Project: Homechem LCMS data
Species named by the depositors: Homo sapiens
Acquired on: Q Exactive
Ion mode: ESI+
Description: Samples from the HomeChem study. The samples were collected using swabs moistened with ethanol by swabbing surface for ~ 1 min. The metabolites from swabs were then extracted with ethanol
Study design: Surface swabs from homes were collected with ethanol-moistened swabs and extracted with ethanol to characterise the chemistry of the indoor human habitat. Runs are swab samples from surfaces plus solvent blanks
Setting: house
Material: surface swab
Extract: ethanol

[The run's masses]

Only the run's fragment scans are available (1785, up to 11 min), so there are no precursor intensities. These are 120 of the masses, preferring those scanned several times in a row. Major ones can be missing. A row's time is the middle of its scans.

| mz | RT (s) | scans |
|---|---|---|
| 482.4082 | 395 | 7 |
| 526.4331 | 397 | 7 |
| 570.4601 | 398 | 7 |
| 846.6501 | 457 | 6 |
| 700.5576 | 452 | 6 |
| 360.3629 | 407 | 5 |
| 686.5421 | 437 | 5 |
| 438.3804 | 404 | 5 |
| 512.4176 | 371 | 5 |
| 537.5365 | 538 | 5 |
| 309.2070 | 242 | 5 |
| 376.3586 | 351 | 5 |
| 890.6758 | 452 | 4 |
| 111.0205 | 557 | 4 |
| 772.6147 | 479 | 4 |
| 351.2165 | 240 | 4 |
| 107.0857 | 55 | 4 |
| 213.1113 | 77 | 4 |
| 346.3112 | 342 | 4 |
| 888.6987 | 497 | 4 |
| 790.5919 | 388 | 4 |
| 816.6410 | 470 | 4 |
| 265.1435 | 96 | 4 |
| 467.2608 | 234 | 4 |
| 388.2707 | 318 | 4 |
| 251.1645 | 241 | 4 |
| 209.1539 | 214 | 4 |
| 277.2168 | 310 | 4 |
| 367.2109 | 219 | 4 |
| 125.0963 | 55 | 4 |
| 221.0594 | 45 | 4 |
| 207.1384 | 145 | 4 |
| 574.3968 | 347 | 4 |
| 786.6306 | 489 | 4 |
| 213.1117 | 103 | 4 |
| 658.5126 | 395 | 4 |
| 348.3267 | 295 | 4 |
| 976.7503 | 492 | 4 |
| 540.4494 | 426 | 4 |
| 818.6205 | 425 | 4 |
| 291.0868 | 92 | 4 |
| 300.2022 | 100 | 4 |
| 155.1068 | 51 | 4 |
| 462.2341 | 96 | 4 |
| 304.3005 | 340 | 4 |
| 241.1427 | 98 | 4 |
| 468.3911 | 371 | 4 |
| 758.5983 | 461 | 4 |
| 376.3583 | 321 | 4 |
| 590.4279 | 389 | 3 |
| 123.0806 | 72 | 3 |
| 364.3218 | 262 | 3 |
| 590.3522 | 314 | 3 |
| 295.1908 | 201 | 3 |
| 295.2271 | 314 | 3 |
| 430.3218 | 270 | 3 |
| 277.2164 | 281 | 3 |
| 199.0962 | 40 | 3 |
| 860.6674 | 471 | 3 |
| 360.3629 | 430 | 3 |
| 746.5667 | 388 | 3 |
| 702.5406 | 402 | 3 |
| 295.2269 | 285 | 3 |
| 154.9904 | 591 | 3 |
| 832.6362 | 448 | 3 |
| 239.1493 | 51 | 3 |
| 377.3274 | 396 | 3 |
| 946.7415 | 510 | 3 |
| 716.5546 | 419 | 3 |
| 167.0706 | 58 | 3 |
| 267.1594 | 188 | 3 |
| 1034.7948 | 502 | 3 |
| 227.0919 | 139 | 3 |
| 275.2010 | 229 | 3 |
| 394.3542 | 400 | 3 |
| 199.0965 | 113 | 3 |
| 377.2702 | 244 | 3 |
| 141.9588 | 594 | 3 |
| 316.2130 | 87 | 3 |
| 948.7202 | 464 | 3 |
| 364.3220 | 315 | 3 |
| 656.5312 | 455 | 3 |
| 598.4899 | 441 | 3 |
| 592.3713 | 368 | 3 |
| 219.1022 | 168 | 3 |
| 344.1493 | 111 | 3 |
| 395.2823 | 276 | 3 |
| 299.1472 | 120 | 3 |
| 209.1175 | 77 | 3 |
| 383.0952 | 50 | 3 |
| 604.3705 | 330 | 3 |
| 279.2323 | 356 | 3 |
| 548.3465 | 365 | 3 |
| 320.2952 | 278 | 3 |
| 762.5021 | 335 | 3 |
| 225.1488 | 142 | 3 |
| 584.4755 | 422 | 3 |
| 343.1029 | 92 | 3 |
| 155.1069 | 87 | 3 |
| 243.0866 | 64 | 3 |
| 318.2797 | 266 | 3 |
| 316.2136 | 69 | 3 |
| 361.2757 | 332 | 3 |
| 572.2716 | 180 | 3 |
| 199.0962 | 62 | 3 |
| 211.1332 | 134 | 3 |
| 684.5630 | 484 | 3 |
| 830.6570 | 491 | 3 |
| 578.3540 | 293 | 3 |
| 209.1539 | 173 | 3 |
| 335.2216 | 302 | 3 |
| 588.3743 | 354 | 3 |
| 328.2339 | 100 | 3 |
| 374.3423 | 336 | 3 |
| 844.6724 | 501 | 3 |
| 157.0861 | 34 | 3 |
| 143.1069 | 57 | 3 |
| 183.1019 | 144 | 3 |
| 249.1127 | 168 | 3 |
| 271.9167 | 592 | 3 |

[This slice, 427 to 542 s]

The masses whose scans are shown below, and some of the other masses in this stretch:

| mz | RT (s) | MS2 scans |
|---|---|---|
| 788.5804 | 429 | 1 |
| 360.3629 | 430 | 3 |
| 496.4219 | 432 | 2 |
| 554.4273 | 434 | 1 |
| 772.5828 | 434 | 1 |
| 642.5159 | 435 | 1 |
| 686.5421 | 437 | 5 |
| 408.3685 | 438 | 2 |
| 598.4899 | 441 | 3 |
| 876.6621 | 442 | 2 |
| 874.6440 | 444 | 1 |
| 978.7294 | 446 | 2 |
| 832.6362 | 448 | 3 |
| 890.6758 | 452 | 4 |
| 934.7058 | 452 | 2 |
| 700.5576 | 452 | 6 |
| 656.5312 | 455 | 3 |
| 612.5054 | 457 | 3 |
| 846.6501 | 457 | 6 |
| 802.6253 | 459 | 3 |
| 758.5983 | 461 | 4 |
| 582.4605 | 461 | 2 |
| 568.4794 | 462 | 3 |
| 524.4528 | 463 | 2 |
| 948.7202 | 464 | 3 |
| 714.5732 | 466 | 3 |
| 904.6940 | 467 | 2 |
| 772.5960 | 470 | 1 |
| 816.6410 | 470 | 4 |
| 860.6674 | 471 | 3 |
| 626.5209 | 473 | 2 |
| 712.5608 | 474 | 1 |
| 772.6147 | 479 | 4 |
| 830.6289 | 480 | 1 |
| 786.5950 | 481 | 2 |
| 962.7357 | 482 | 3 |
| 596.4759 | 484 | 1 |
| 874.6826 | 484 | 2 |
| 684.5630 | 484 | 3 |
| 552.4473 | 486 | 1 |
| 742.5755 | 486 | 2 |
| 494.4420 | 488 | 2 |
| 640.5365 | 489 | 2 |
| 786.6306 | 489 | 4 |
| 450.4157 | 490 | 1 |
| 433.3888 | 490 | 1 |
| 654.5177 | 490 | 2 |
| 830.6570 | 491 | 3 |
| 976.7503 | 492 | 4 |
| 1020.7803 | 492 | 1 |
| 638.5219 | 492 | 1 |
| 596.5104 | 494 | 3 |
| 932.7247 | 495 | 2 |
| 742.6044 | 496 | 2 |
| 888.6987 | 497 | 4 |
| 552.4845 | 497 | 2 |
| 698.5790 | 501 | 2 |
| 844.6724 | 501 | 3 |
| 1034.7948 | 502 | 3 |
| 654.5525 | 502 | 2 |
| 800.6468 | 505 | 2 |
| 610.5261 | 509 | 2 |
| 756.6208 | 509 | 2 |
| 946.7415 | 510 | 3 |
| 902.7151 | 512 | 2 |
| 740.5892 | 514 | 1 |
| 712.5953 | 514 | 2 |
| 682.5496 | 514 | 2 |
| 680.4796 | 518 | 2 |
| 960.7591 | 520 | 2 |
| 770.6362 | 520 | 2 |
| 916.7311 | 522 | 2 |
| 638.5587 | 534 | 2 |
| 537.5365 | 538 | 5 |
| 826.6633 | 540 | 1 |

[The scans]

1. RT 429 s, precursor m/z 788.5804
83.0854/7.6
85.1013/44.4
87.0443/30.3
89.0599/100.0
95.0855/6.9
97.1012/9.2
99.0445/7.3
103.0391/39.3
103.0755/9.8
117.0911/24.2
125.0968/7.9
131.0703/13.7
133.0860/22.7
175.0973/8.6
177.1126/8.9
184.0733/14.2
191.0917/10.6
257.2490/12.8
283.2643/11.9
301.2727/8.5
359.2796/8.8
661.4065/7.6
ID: Fragments with one fitting formula: 133.0860 C6H13O3+, 131.0703 C6H11O3+, 125.0968 C8H13O+, 117.0911 C6H13O2+, 103.0755 C5H11O2+, 103.0391 C4H7O3+, 99.0445 C5H7O2+, 97.1012 C7H13+, 95.0855 C7H11+, 89.0599 C4H9O2+, 87.0443 C4H7O2+, 85.1013 C6H13+, 83.0854 C6H11+. Possible markers: 133.0860 (polyethylene glycol unit), 89.0599 (polyethylene glycol unit). No confident formula. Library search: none.

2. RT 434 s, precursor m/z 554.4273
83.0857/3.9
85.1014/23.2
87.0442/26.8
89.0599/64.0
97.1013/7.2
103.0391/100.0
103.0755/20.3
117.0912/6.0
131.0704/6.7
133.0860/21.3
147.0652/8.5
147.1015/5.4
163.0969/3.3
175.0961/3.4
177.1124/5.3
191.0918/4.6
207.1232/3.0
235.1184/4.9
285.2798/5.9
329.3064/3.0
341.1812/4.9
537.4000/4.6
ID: [M+NH4]+ of C28H56O9; probably CCCCCCCCCCCCCCOCCOCCOCCOCCOCCOCCOCC(=O)O or a near isomer.
Assigned peaks: 85.1014: C6H13+; 87.0442: C4H7O2+; 89.0599: C4H9O2+; 97.1013: C7H13+; 103.0391: C4H7O3+; 103.0755: C5H11O2+; 117.0912: C6H13O2+; 131.0704: C6H11O3+; 133.0860: C6H13O3+; 147.0652: C6H11O4+; 147.1015: C7H15O3+; 177.1124: C8H17O4+; 191.0918: C8H15O5+; 235.1184: C10H19O6+; 285.2798: C18H37O2+; 341.1812: C14H29O9+; 537.4000: C28H57O9+ (loss of NH3)

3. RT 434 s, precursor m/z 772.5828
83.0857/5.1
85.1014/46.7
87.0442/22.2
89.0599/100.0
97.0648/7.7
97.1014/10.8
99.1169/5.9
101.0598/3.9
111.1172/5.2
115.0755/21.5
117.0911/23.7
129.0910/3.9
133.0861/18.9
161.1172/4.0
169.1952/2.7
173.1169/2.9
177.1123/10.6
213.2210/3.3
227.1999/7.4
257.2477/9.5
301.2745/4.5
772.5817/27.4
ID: Tentatively C=CCOCCOCCOCCOCCOCCOCCOCCOCCOCCOCCOCCOCCOCCCCCCCCCCCC or a related isomer (C39H78O13, [M+NH4]+).
Candidates for C39H78O13 [M+NH4]+, with the chance of each: C=CCOCCOCCOCCOCCOCCOCCOCCOCCOCCOCCOCCOCCOCCCCCCCCCCCC, p=0.32; CCCCCCCCCCCCOCCOCCOCCOCCOCCOCCOCCOCCOCCOCCOCCOC1CCCCO1, p=0.05; none of these, p=0.63
Assigned peaks: 83.0857: C6H11+; 85.1014: C6H13+; 87.0442: C4H7O2+; 89.0599: C4H9O2+; 97.0648: C6H9O+; 97.1014: C7H13+; 99.1169: C7H15+; 111.1172: C8H15+; 115.0755: C6H11O2+; 117.0911: C6H13O2+; 133.0861: C6H13O3+; 161.1172: C8H17O3+; 177.1123: C8H17O4+; 257.2477: C16H33O2+; 301.2745: C18H37O3+; 772.5817: C39H82NO13+ (precursor)

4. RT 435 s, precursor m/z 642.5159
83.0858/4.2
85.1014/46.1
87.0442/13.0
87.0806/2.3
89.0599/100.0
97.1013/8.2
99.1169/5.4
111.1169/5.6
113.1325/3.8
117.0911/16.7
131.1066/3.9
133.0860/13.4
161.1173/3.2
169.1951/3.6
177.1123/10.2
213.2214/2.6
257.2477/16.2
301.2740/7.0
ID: Ion C33H72NO10+, likely [M+NH4]+ of C33H68O10; structure open.
Candidates for C33H68O10 [M+NH4]+, with the chance of each: CCCCCCCCCCCCOCCOCCOCCOCCOCCOCCOCCOCCOCCOC(C)C, p=0.17; none of these, p=0.83
Assigned peaks: 83.0858: C6H11+; 85.1014: C6H13+; 87.0442: C4H7O2+; 89.0599: C4H9O2+; 97.1013: C7H13+; 99.1169: C7H15+; 111.1169: C8H15+; 117.0911: C6H13O2+; 133.0860: C6H13O3+; 177.1123: C8H17O4+; 257.2477: C16H33O2+; 301.2740: C18H37O3+

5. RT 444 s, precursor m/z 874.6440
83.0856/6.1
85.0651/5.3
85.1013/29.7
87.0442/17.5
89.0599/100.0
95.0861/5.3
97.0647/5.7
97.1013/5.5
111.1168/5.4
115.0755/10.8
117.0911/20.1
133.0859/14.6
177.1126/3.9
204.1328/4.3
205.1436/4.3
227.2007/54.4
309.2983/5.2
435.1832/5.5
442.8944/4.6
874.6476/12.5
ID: Fragments with one fitting formula: 133.0859 C6H13O3+, 117.0911 C6H13O2+, 115.0755 C6H11O2+, 111.1168 C8H15+, 97.1013 C7H13+, 97.0647 C6H9O+, 95.0861 C7H11+, 89.0599 C4H9O2+, 87.0442 C4H7O2+, 85.1013 C6H13+, 85.0651 C5H9O+, 83.0856 C6H11+. Possible markers: 89.0599 (polyethylene glycol unit). No confident formula. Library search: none.

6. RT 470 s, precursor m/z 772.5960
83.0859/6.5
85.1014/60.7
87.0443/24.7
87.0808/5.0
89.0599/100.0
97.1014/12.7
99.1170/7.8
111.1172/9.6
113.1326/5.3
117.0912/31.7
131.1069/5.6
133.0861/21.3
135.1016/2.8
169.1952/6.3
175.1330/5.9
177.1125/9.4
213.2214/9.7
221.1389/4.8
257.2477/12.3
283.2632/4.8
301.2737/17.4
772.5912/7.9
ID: Ion formula probably C43H82NO10+.
Assigned peaks: 83.0859: C6H11+; 85.1014: C6H13+; 87.0443: C4H7O2+; 87.0808: C5H11O+; 97.1014: C7H13+; 99.1170: C7H15+; 111.1172: C8H15+; 113.1326: C8H17+; 117.0912: C6H13O2+; 131.1069: C7H15O2+; 169.1952: C12H25+; 175.1330: C9H19O3+; 213.2214: C14H29O+; 257.2477: C16H33O2+; 283.2632: C18H35O2+; 301.2737: C18H37O3+; 772.5912: C43H82NO10+ (precursor)

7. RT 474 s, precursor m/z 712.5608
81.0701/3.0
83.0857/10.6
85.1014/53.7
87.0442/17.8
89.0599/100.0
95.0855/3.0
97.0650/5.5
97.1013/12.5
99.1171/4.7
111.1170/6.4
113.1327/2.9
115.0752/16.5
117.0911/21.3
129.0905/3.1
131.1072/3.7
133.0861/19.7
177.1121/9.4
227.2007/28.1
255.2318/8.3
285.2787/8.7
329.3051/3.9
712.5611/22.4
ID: Ion C37H78NO11+, likely [M+NH4]+ of C37H74O11; structure open.
Assigned peaks: 83.0857: C6H11+; 85.1014: C6H13+; 87.0442: C4H7O2+; 97.0650: C6H9O+; 97.1013: C7H13+; 99.1171: C7H15+; 111.1170: C8H15+; 115.0752: C6H11O2+; 117.0911: C6H13O2+; 227.2007: C14H27O2+; 255.2318: C16H31O2+; 285.2787: C18H37O2+; 712.5611: C37H78NO11+ (precursor)

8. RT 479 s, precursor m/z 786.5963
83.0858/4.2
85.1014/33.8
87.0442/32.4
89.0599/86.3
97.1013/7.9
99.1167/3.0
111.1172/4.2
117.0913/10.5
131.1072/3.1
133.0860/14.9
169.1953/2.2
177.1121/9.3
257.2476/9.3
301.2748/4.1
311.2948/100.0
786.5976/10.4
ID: Tentatively CCCCCCCCCCCCCCCCCC(=O)OCCOCCOCCOCCOCCOCCOCCOCCOCCOCCOCCO or a related isomer (C40H80O13, [M+NH4]+).
Candidates for C40H80O13 [M+NH4]+, with the chance of each: CCCCCCCCCCCCCCCCCC(=O)OCCOCCOCCOCCOCCOCCOCCOCCOCCOCCOCCO, p=0.40; none of these, p=0.60
Assigned peaks: 83.0858: C6H11+; 85.1014: C6H13+; 87.0442: C4H7O2+; 89.0599: C4H9O2+; 97.1013: C7H13+; 111.1172: C8H15+; 117.0913: C6H13O2+; 133.0860: C6H13O3+; 177.1121: C8H17O4+; 257.2476: C16H33O2+; 301.2748: C18H37O3+; 311.2948: C20H39O2+; 786.5976: C40H84NO13+ (precursor)

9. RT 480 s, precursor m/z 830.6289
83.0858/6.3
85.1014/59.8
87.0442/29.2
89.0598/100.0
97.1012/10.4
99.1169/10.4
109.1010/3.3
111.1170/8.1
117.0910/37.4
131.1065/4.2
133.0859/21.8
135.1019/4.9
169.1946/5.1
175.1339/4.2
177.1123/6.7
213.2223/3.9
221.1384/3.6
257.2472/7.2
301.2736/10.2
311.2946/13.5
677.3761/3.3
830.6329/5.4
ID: Fragments with one fitting formula: 169.1946 C12H25+, 133.0859 C6H13O3+, 117.0910 C6H13O2+, 111.1170 C8H15+, 99.1169 C7H15+, 97.1012 C7H13+, 89.0598 C4H9O2+, 87.0442 C4H7O2+, 85.1014 C6H13+, 83.0858 C6H11+. Possible markers: 133.0859 (polyethylene glycol unit), 89.0598 (polyethylene glycol unit). No confident formula. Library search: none.

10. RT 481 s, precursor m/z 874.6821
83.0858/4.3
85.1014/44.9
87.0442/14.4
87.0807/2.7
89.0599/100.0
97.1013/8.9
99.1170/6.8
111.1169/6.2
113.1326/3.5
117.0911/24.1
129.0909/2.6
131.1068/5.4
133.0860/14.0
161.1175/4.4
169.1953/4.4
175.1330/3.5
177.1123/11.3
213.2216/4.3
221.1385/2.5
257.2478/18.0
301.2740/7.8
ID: Ion C45H96NO14+, likely [M+NH4]+ of C45H92O14; structure open.
Assigned peaks: 83.0858: C6H11+; 85.1014: C6H13+; 87.0442: C4H7O2+; 89.0599: C4H9O2+; 97.1013: C7H13+; 99.1170: C7H15+; 111.1169: C8H15+; 117.0911: C6H13O2+; 131.1068: C7H15O2+; 133.0860: C6H13O3+; 161.1175: C8H17O3+; 169.1953: C12H25+; 177.1123: C8H17O4+; 213.2216: C14H29O+; 257.2478: C16H33O2+; 301.2740: C18H37O3+

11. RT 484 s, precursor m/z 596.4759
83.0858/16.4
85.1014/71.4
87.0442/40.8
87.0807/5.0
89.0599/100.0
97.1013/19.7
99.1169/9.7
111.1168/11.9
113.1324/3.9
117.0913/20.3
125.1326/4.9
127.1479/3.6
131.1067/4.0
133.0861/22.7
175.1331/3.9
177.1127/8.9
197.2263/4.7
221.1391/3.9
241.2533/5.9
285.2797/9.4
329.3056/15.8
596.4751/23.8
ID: Tentatively C=CCOCCOCCOCCOCCOCCOCCOCCOCCOCCCCCCCCCCCC or a related isomer (C31H62O9, [M+NH4]+).
Candidates for C31H62O9 [M+NH4]+, with the chance of each: C=CCOCCOCCOCCOCCOCCOCCOCCOCCOCCCCCCCCCCCC, p=0.30; CCCCCCCCCCCCOCCOCCOCCOCCOCCOCCOCCOC1CCCCO1, p=0.03; none of these, p=0.67
Assigned peaks: 83.0858: C6H11+; 85.1014: C6H13+; 87.0442: C4H7O2+; 87.0807: C5H11O+; 97.1013: C7H13+; 99.1169: C7H15+; 111.1168: C8H15+; 117.0913: C6H13O2+; 125.1326: C9H17+; 197.2263: C14H29+; 241.2533: C16H33O+; 285.2797: C18H37O2+; 329.3056: C20H41O3+; 596.4751: C31H66NO9+ (precursor)

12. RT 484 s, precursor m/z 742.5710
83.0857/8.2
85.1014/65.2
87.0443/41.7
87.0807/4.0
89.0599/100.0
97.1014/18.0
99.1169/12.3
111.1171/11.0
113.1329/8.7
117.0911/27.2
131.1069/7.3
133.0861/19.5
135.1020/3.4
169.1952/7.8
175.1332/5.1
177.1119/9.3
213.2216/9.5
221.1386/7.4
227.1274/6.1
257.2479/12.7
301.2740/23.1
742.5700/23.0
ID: Ion formula probably C38H80NO12+.
Assigned peaks: 83.0857: C6H11+; 85.1014: C6H13+; 87.0443: C4H7O2+; 89.0599: C4H9O2+; 97.1014: C7H13+; 99.1169: C7H15+; 111.1171: C8H15+; 113.1329: C8H17+; 117.0911: C6H13O2+; 131.1069: C7H15O2+; 133.0861: C6H13O3+; 169.1952: C12H25+; 175.1332: C9H19O3+; 177.1119: C8H17O4+; 213.2216: C14H29O+; 221.1386: C10H21O5+; 227.1274: C12H19O4+; 257.2479: C16H33O2+; 301.2740: C18H37O3+; 742.5700: C38H80NO12+ (precursor)

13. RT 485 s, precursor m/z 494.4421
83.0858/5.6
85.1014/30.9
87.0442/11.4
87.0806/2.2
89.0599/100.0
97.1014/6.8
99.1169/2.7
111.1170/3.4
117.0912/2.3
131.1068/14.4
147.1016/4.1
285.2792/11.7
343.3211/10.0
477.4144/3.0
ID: Tentatively CCCCCCCCCCCCCCOCC(C)OCC(C)OCC(C)OCCOCCO or a related isomer (C27H56O6, [M+NH4]+).
Candidates for C27H56O6 [M+NH4]+, with the chance of each: CCCCCCCCCCCCCCOCC(C)OCC(C)OCC(C)OCCOCCO, p=0.25; CCCCCCCCCCCCCCOCCOCCOCC(C)OCCOCCOCC (in silico), p=0.04; none of these, p=0.71
Assigned peaks: 83.0858: C6H11+; 85.1014: C6H13+; 87.0442: C4H7O2+; 97.1014: C7H13+; 131.1068: C7H15O2+; 147.1016: C7H15O3+

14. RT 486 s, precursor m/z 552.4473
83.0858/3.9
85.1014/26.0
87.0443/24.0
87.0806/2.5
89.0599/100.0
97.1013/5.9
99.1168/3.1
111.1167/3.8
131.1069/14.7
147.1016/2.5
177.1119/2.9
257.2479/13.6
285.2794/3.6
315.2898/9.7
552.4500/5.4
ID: Tentatively C=CCOCCOCCOCCOCCOCCOCCOCCOCCCCCCCCCCCC or a related isomer (C29H58O8, [M+NH4]+).
Candidates for C29H58O8 [M+NH4]+, with the chance of each: C=CCOCCOCCOCCOCCOCCOCCOCCOCCCCCCCCCCCC, p=0.38; none of these, p=0.62
Assigned peaks: 85.1014: C6H13+; 87.0443: C4H7O2+; 97.1013: C7H13+; 131.1069: C7H15O2+; 257.2479: C16H33O2+; 315.2898: C19H39O3+; 552.4500: C29H62NO8+ (precursor)

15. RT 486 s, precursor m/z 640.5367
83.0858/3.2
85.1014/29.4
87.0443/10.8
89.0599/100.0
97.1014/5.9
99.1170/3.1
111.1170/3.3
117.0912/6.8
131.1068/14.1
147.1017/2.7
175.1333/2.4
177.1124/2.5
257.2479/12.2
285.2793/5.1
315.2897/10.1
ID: Ion C34H74NO9+, likely [M+NH4]+ of C34H70O9; structure open.
Candidates for C34H70O9 [M+NH4]+, with the chance of each: CCCCCCCCCCCCOCC(C)OCC(C)OCC(C)OCC(C)OCC(C)OCC(C)OCCOCCO, p=0.10; none of these, p=0.90
Assigned peaks: 85.1014: C6H13+; 87.0443: C4H7O2+; 97.1014: C7H13+; 117.0912: C6H13O2+; 131.1068: C7H15O2+; 257.2479: C16H33O2+; 285.2793: C18H37O2+; 315.2897: C19H39O3+

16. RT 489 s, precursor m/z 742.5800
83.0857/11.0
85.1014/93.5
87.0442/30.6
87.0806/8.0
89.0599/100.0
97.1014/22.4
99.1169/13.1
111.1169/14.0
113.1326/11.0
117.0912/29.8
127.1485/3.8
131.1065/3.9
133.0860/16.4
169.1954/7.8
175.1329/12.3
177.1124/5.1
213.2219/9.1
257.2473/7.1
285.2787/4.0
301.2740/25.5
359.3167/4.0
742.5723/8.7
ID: Fragments with one fitting formula: 169.1954 C12H25+, 133.0860 C6H13O3+, 117.0912 C6H13O2+, 113.1326 C8H17+, 111.1169 C8H15+, 99.1169 C7H15+, 97.1014 C7H13+, 89.0599 C4H9O2+, 87.0806 C5H11O+, 87.0442 C4H7O2+, 85.1014 C6H13+, 83.0857 C6H11+. Possible markers: 133.0860 (polyethylene glycol unit), 89.0599 (polyethylene glycol unit). No confident formula. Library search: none.

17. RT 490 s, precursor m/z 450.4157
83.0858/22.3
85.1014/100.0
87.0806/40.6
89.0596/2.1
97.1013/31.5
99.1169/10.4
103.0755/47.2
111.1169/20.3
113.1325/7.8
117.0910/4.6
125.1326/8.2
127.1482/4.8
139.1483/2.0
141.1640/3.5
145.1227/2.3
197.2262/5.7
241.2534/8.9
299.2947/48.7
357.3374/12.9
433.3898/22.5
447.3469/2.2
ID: Ion C25H56NO5+, likely [M+NH4]+ of C25H52O5; structure open.
Assigned peaks: 83.0858: C6H11+; 85.1014: C6H13+; 87.0806: C5H11O+; 97.1013: C7H13+; 99.1169: C7H15+; 103.0755: C5H11O2+; 111.1169: C8H15+; 113.1325: C8H17+; 117.0910: C6H13O2+; 125.1326: C9H17+; 127.1482: C9H19+; 197.2262: C14H29+; 241.2534: C16H33O+; 357.3374: C22H45O3+; 433.3898: C25H53O5+ (loss of NH3)

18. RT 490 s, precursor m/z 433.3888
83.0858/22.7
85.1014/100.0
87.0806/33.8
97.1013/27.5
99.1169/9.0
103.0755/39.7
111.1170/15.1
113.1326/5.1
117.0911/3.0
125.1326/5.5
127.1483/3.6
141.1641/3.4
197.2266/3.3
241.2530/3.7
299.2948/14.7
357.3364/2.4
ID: Elutes with scan 17, and together they fit one molecule, C25H52O5, as [M+NH4]+ there and [M+H]+ here. That would make the ion C25H53O5+.
Assigned peaks: 83.0858: C6H11+; 85.1014: C6H13+; 87.0806: C5H11O+; 97.1013: C7H13+; 99.1169: C7H15+; 103.0755: C5H11O2+; 111.1170: C8H15+; 113.1326: C8H17+; 125.1326: C9H17+; 299.2948: C19H39O2+ (loss of C6H14O3)

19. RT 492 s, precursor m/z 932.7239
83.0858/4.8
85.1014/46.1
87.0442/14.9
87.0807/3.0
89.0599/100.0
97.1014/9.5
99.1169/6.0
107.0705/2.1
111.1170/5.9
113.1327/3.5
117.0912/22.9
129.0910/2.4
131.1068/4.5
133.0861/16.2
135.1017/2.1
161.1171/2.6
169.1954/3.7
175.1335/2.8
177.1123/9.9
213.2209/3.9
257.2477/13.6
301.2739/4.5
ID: Ion C48H102NO15+, likely [M+NH4]+ of C48H98O15; structure open.
Assigned peaks: 83.0858: C6H11+; 85.1014: C6H13+; 87.0442: C4H7O2+; 89.0599: C4H9O2+; 97.1014: C7H13+; 99.1169: C7H15+; 111.1170: C8H15+; 117.0912: C6H13O2+; 131.1068: C7H15O2+; 133.0861: C6H13O3+; 177.1123: C8H17O4+; 257.2477: C16H33O2+; 301.2739: C18H37O3+

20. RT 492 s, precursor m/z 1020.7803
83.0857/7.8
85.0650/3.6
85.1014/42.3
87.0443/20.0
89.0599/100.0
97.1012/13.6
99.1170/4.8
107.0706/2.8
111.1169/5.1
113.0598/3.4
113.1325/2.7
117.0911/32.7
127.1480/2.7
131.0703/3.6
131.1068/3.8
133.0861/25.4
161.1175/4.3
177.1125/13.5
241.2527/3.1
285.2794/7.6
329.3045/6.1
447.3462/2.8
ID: Ion C52H110NO17+, likely [M+NH4]+ of C52H106O17; structure open.
Assigned peaks: 83.0857: C6H11+; 85.1014: C6H13+; 87.0443: C4H7O2+; 89.0599: C4H9O2+; 97.1012: C7H13+; 99.1170: C7H15+; 111.1169: C8H15+; 117.0911: C6H13O2+; 133.0861: C6H13O3+; 161.1175: C8H17O3+; 177.1125: C8H17O4+; 285.2794: C18H37O2+; 329.3045: C20H41O3+

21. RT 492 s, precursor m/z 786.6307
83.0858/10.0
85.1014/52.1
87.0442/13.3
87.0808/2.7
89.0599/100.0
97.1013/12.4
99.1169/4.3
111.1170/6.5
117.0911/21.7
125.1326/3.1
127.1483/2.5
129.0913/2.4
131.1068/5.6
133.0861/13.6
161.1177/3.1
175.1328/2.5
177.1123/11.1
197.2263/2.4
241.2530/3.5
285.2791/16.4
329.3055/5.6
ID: Tentatively CCCCCCCCCCCCCCOCC(C)OCC(C)OCC(C)OCC(C)OCC(C)OCCOCCOCCOCCOCCOCCO or a related isomer (C41H84O12, [M+NH4]+). Class: Organooxygen compounds.
Candidates for C41H84O12 [M+NH4]+, with the chance of each: CCCCCCCCCCCCCCOCC(C)OCC(C)OCC(C)OCC(C)OCC(C)OCCOCCOCCOCCOCCOCCO, p=0.12; none of these, p=0.88
Assigned peaks: 83.0858: C6H11+; 85.1014: C6H13+; 87.0442: C4H7O2+; 97.1013: C7H13+; 99.1169: C7H15+; 111.1170: C8H15+; 117.0911: C6H13O2+; 131.1068: C7H15O2+; 285.2791: C18H37O2+; 329.3055: C20H41O3+

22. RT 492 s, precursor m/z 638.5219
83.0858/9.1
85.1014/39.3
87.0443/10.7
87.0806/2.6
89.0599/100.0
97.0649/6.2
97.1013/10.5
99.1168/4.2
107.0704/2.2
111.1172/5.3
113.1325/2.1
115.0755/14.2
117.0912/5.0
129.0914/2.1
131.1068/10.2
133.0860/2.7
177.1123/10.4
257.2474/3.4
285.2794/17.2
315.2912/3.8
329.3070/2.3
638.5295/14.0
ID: Ion formula probably C34H72NO9+. This spectrum alone may not be enough to confirm it.
Candidates for C34H68O9 [M+NH4]+, with the chance of each: CCCCCCCCCCCCCCCCCCCC(=O)OCCOCCOCCOCCOCCOCCOCCO (in silico), p=0.10; none of these, p=0.90
Assigned peaks: 83.0858: C6H11+; 85.1014: C6H13+; 87.0443: C4H7O2+; 97.0649: C6H9O+; 97.1013: C7H13+; 99.1168: C7H15+; 111.1172: C8H15+; 115.0755: C6H11O2+; 117.0912: C6H13O2+; 131.1068: C7H15O2+; 285.2794: C18H37O2+

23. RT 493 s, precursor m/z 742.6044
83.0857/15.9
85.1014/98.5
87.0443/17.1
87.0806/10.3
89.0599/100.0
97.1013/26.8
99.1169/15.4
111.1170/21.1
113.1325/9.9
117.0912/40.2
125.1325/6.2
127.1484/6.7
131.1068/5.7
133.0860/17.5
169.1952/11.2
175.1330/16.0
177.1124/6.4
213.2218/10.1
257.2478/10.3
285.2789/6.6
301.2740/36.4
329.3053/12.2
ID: Ion C39H84NO11+, likely [M+NH4]+ of C39H80O11; structure open.
Assigned peaks: 83.0857: C6H11+; 85.1014: C6H13+; 87.0443: C4H7O2+; 87.0806: C5H11O+; 97.1013: C7H13+; 99.1169: C7H15+; 111.1170: C8H15+; 113.1325: C8H17+; 117.0912: C6H13O2+; 125.1325: C9H17+; 127.1484: C9H19+; 131.1068: C7H15O2+; 169.1952: C12H25+; 175.1330: C9H19O3+; 213.2218: C14H29O+; 257.2478: C16H33O2+; 285.2789: C18H37O2+; 301.2740: C18H37O3+; 329.3053: C20H41O3+

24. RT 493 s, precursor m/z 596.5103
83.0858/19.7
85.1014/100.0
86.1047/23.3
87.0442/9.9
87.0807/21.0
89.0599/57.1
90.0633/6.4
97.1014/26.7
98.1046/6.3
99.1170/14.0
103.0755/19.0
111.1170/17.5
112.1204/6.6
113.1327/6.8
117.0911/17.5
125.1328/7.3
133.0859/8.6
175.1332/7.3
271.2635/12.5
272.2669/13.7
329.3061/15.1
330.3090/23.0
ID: Tentatively CCCCCCCCCCCCCCCOCC(C)OCC(C)OCC(C)OCCOCCOCCOCCO or a related isomer (C32H66O8, [M+NH4]+).
Assigned peaks: 83.0858: C6H11+; 85.1014: C6H13+; 87.0442: C4H7O2+; 87.0807: C5H11O+; 97.1014: C7H13+; 99.1170: C7H15+; 103.0755: C5H11O2+; 111.1170: C8H15+; 113.1327: C8H17+; 117.0911: C6H13O2+; 125.1328: C9H17+; 175.1332: C9H19O3+; 271.2635: C17H35O2+

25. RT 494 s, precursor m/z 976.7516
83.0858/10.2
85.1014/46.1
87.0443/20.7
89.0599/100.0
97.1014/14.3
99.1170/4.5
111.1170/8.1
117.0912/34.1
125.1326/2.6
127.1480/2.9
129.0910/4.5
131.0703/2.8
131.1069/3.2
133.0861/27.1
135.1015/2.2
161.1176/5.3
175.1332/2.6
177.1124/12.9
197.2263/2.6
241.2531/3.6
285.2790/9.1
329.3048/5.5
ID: Fragments with one fitting formula: 161.1176 C8H17O3+, 133.0861 C6H13O3+, 117.0912 C6H13O2+, 111.1170 C8H15+, 97.1014 C7H13+, 89.0599 C4H9O2+, 87.0443 C4H7O2+, 85.1014 C6H13+, 83.0858 C6H11+. Possible markers: 133.0861 (polyethylene glycol unit), 89.0599 (polyethylene glycol unit). No confident formula. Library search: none.

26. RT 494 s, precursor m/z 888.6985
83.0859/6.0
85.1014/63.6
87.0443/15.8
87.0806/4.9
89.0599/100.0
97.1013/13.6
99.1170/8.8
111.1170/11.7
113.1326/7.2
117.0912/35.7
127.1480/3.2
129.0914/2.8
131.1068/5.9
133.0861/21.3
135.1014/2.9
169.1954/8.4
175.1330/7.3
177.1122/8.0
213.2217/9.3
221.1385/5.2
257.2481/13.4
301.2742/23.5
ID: Ion C46H98NO14+, likely [M+NH4]+ of C46H94O14; structure open.
Assigned peaks: 83.0859: C6H11+; 85.1014: C6H13+; 87.0443: C4H7O2+; 87.0806: C5H11O+; 89.0599: C4H9O2+; 97.1013: C7H13+; 99.1170: C7H15+; 111.1170: C8H15+; 113.1326: C8H17+; 117.0912: C6H13O2+; 131.1068: C7H15O2+; 133.0861: C6H13O3+; 169.1954: C12H25+; 175.1330: C9H19O3+; 177.1122: C8H17O4+; 213.2217: C14H29O+; 221.1385: C10H21O5+; 257.2481: C16H33O2+; 301.2742: C18H37O3+

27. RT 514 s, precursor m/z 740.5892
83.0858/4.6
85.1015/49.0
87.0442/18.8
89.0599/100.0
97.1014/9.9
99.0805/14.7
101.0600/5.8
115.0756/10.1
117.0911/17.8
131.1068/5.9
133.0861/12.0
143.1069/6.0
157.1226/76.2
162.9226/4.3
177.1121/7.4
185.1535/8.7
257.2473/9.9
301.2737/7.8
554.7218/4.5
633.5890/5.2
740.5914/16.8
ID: Fragments with one fitting formula: 157.1226 C9H17O2+, 143.1069 C8H15O2+, 133.0861 C6H13O3+, 131.1068 C7H15O2+, 117.0911 C6H13O2+, 115.0756 C6H11O2+, 101.0600 C5H9O2+, 99.0805 C6H11O+, 97.1014 C7H13+, 89.0599 C4H9O2+, 87.0442 C4H7O2+, 85.1015 C6H13+. Possible markers: 89.0599 (polyethylene glycol unit). Formula candidates: C39H82NO11+, score 0.40. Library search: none.

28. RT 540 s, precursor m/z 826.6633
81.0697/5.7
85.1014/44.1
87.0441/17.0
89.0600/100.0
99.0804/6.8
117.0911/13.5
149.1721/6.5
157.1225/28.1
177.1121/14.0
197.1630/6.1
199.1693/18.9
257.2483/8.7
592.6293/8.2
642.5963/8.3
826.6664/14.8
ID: Fragments with one fitting formula: 157.1225 C9H17O2+, 117.0911 C6H13O2+, 99.0804 C6H11O+, 89.0600 C4H9O2+, 87.0441 C4H7O2+, 85.1014 C6H13+, 81.0697 C6H9+. Possible markers: 89.0600 (polyethylene glycol unit). No confident formula. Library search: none.

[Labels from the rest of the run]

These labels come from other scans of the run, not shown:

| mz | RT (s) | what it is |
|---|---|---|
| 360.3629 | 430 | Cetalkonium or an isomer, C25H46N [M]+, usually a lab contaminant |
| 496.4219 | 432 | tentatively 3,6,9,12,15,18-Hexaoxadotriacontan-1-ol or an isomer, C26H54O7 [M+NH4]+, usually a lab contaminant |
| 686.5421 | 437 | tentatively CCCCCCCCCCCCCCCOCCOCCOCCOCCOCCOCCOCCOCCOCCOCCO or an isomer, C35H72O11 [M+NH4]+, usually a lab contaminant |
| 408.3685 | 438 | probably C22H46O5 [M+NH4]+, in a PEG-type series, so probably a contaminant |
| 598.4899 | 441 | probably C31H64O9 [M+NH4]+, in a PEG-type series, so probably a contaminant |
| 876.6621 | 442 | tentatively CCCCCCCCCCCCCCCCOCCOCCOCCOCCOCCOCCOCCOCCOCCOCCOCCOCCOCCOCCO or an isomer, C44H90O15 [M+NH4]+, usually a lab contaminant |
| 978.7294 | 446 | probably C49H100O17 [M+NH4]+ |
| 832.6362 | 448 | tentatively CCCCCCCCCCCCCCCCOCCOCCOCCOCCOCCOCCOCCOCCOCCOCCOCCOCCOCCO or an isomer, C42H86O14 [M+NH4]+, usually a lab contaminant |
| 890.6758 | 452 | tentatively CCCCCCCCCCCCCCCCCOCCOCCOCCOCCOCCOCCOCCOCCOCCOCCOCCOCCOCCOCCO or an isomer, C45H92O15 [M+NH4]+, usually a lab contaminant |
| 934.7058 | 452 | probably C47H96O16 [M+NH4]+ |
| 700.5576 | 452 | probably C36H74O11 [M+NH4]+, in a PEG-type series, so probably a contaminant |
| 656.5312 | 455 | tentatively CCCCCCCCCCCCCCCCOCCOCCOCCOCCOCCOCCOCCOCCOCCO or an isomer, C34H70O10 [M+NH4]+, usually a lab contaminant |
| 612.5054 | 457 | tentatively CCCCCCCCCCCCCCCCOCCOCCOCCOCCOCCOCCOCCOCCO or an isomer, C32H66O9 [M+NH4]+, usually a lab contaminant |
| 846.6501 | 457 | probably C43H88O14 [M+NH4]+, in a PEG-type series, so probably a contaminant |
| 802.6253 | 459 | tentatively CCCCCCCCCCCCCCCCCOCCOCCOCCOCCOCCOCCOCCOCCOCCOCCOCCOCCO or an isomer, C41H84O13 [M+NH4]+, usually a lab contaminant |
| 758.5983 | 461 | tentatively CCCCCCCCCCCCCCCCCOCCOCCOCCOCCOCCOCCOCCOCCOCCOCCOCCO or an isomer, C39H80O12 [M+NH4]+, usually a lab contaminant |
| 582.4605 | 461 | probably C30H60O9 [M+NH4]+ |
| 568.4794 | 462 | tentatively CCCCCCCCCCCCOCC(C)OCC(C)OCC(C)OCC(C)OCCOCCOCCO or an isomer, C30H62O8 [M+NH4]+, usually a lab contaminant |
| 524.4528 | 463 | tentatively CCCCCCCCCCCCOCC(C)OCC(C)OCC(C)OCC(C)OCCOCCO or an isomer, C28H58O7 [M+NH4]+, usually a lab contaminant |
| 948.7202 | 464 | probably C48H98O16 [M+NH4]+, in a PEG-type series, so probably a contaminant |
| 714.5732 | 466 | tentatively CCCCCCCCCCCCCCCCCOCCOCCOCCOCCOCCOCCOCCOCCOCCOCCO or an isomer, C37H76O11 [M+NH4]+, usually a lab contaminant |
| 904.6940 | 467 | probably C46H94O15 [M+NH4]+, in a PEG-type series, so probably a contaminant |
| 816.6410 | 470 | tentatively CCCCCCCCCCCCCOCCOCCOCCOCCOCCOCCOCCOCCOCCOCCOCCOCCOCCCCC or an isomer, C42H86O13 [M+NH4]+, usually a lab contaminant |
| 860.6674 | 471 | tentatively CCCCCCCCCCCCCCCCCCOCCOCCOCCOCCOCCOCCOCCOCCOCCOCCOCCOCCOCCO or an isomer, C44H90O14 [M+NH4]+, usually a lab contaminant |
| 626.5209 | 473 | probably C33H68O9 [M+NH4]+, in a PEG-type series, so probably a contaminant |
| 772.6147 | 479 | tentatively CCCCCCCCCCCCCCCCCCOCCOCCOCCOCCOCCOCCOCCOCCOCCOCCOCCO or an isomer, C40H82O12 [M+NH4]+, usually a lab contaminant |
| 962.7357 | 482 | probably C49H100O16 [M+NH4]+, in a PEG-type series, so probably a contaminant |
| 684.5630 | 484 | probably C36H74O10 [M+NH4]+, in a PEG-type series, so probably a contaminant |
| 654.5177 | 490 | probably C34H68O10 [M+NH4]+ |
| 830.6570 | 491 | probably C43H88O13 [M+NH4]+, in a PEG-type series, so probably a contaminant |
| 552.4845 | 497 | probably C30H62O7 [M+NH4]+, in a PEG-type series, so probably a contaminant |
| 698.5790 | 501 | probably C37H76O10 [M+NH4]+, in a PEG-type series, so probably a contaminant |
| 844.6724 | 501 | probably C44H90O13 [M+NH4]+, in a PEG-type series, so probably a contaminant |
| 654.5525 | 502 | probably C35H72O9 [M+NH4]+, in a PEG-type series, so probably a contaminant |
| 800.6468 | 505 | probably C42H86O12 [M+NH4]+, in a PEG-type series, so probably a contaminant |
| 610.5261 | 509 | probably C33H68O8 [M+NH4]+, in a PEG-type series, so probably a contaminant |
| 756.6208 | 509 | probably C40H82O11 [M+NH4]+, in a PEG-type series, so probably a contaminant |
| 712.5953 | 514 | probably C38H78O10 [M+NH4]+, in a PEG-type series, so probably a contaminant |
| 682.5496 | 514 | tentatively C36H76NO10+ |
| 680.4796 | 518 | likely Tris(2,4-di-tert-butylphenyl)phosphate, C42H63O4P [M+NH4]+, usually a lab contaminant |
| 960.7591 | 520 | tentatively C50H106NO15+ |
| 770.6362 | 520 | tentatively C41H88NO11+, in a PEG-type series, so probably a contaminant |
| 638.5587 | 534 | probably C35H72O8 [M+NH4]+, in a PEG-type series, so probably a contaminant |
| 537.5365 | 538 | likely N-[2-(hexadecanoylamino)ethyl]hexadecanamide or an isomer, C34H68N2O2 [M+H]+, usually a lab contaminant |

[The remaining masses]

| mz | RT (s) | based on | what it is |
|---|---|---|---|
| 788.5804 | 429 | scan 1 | unknown |
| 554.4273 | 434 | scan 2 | likely CCCCCCCCCCCCCCOCCOCCOCCOCCOCCOCCOCC(=O)O or an isomer, C28H56O9 [M+NH4]+, usually a lab contaminant |
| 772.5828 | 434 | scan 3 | tentatively C=CCOCCOCCOCCOCCOCCOCCOCCOCCOCCOCCOCCOCCOCCCCCCCCCCCC or an isomer, C39H78O13 [M+NH4]+, usually a lab contaminant |
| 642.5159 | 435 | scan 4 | probably C33H68O10 [M+NH4]+, in a PEG-type series, so probably a contaminant |
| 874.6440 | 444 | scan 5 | unknown |
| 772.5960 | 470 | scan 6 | tentatively C43H82NO10+ |
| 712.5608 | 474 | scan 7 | probably C37H74O11 [M+NH4]+ |
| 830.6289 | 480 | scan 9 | unknown |
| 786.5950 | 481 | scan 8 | tentatively CCCCCCCCCCCCCCCCCC(=O)OCCOCCOCCOCCOCCOCCOCCOCCOCCOCCOCCO or an isomer, C40H80O13 [M+NH4]+, usually a lab contaminant |
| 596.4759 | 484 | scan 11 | tentatively C=CCOCCOCCOCCOCCOCCOCCOCCOCCOCCCCCCCCCCCC or an isomer, C31H62O9 [M+NH4]+, usually a lab contaminant |
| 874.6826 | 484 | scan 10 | probably C45H92O14 [M+NH4]+, in a PEG-type series, so probably a contaminant |
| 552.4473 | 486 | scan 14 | tentatively C=CCOCCOCCOCCOCCOCCOCCOCCOCCCCCCCCCCCC or an isomer, C29H58O8 [M+NH4]+, usually a lab contaminant |
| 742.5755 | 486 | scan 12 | tentatively C38H80NO12+ |
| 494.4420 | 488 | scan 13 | tentatively CCCCCCCCCCCCCCOCC(C)OCC(C)OCC(C)OCCOCCO or an isomer, C27H56O6 [M+NH4]+, usually a lab contaminant |
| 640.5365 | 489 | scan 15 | probably C34H70O9 [M+NH4]+, in a PEG-type series, so probably a contaminant |
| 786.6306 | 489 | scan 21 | tentatively CCCCCCCCCCCCCCOCC(C)OCC(C)OCC(C)OCC(C)OCC(C)OCCOCCOCCOCCOCCOCCO or an isomer, C41H84O12 [M+NH4]+, usually a lab contaminant |
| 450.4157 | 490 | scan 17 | probably C25H52O5 [M+NH4]+, in a PEG-type series, so probably a contaminant |
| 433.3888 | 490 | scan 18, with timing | probably [M+H]+ of the molecule that gives 450.4157 (C25H52O5), in a PEG-type series, so probably a contaminant |
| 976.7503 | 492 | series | probably a PEG-type polymer or detergent, in a series with steps of C2H4O |
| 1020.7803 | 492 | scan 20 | probably C52H106O17 [M+NH4]+, in a PEG-type series, so probably a contaminant |
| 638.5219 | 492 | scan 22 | tentatively C34H72NO9+ |
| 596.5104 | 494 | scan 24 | tentatively CCCCCCCCCCCCCCCOCC(C)OCC(C)OCC(C)OCCOCCOCCOCCO or an isomer, C32H66O8 [M+NH4]+, usually a lab contaminant |
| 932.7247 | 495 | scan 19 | probably C48H98O15 [M+NH4]+, in a PEG-type series, so probably a contaminant |
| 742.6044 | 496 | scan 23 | probably C39H80O11 [M+NH4]+, in a PEG-type series, so probably a contaminant |
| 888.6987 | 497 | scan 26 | probably C46H94O14 [M+NH4]+, in a PEG-type series, so probably a contaminant |
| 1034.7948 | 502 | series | probably a PEG-type polymer or detergent, in a series with steps of C2H4O |
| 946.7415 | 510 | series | probably a PEG-type polymer or detergent, in a series with steps of C2H4O |
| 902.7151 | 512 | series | probably a PEG-type polymer or detergent, in a series with steps of C2H4O |
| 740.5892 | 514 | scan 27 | unknown |
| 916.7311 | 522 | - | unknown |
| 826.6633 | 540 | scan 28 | unknown |

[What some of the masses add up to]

- At 490 s, 2 masses probably come from one molecule, C25H52O5, in a PEG-type series, so probably a contaminant: 450.4157 [M+NH4]+ and 433.3888 [M+H]+.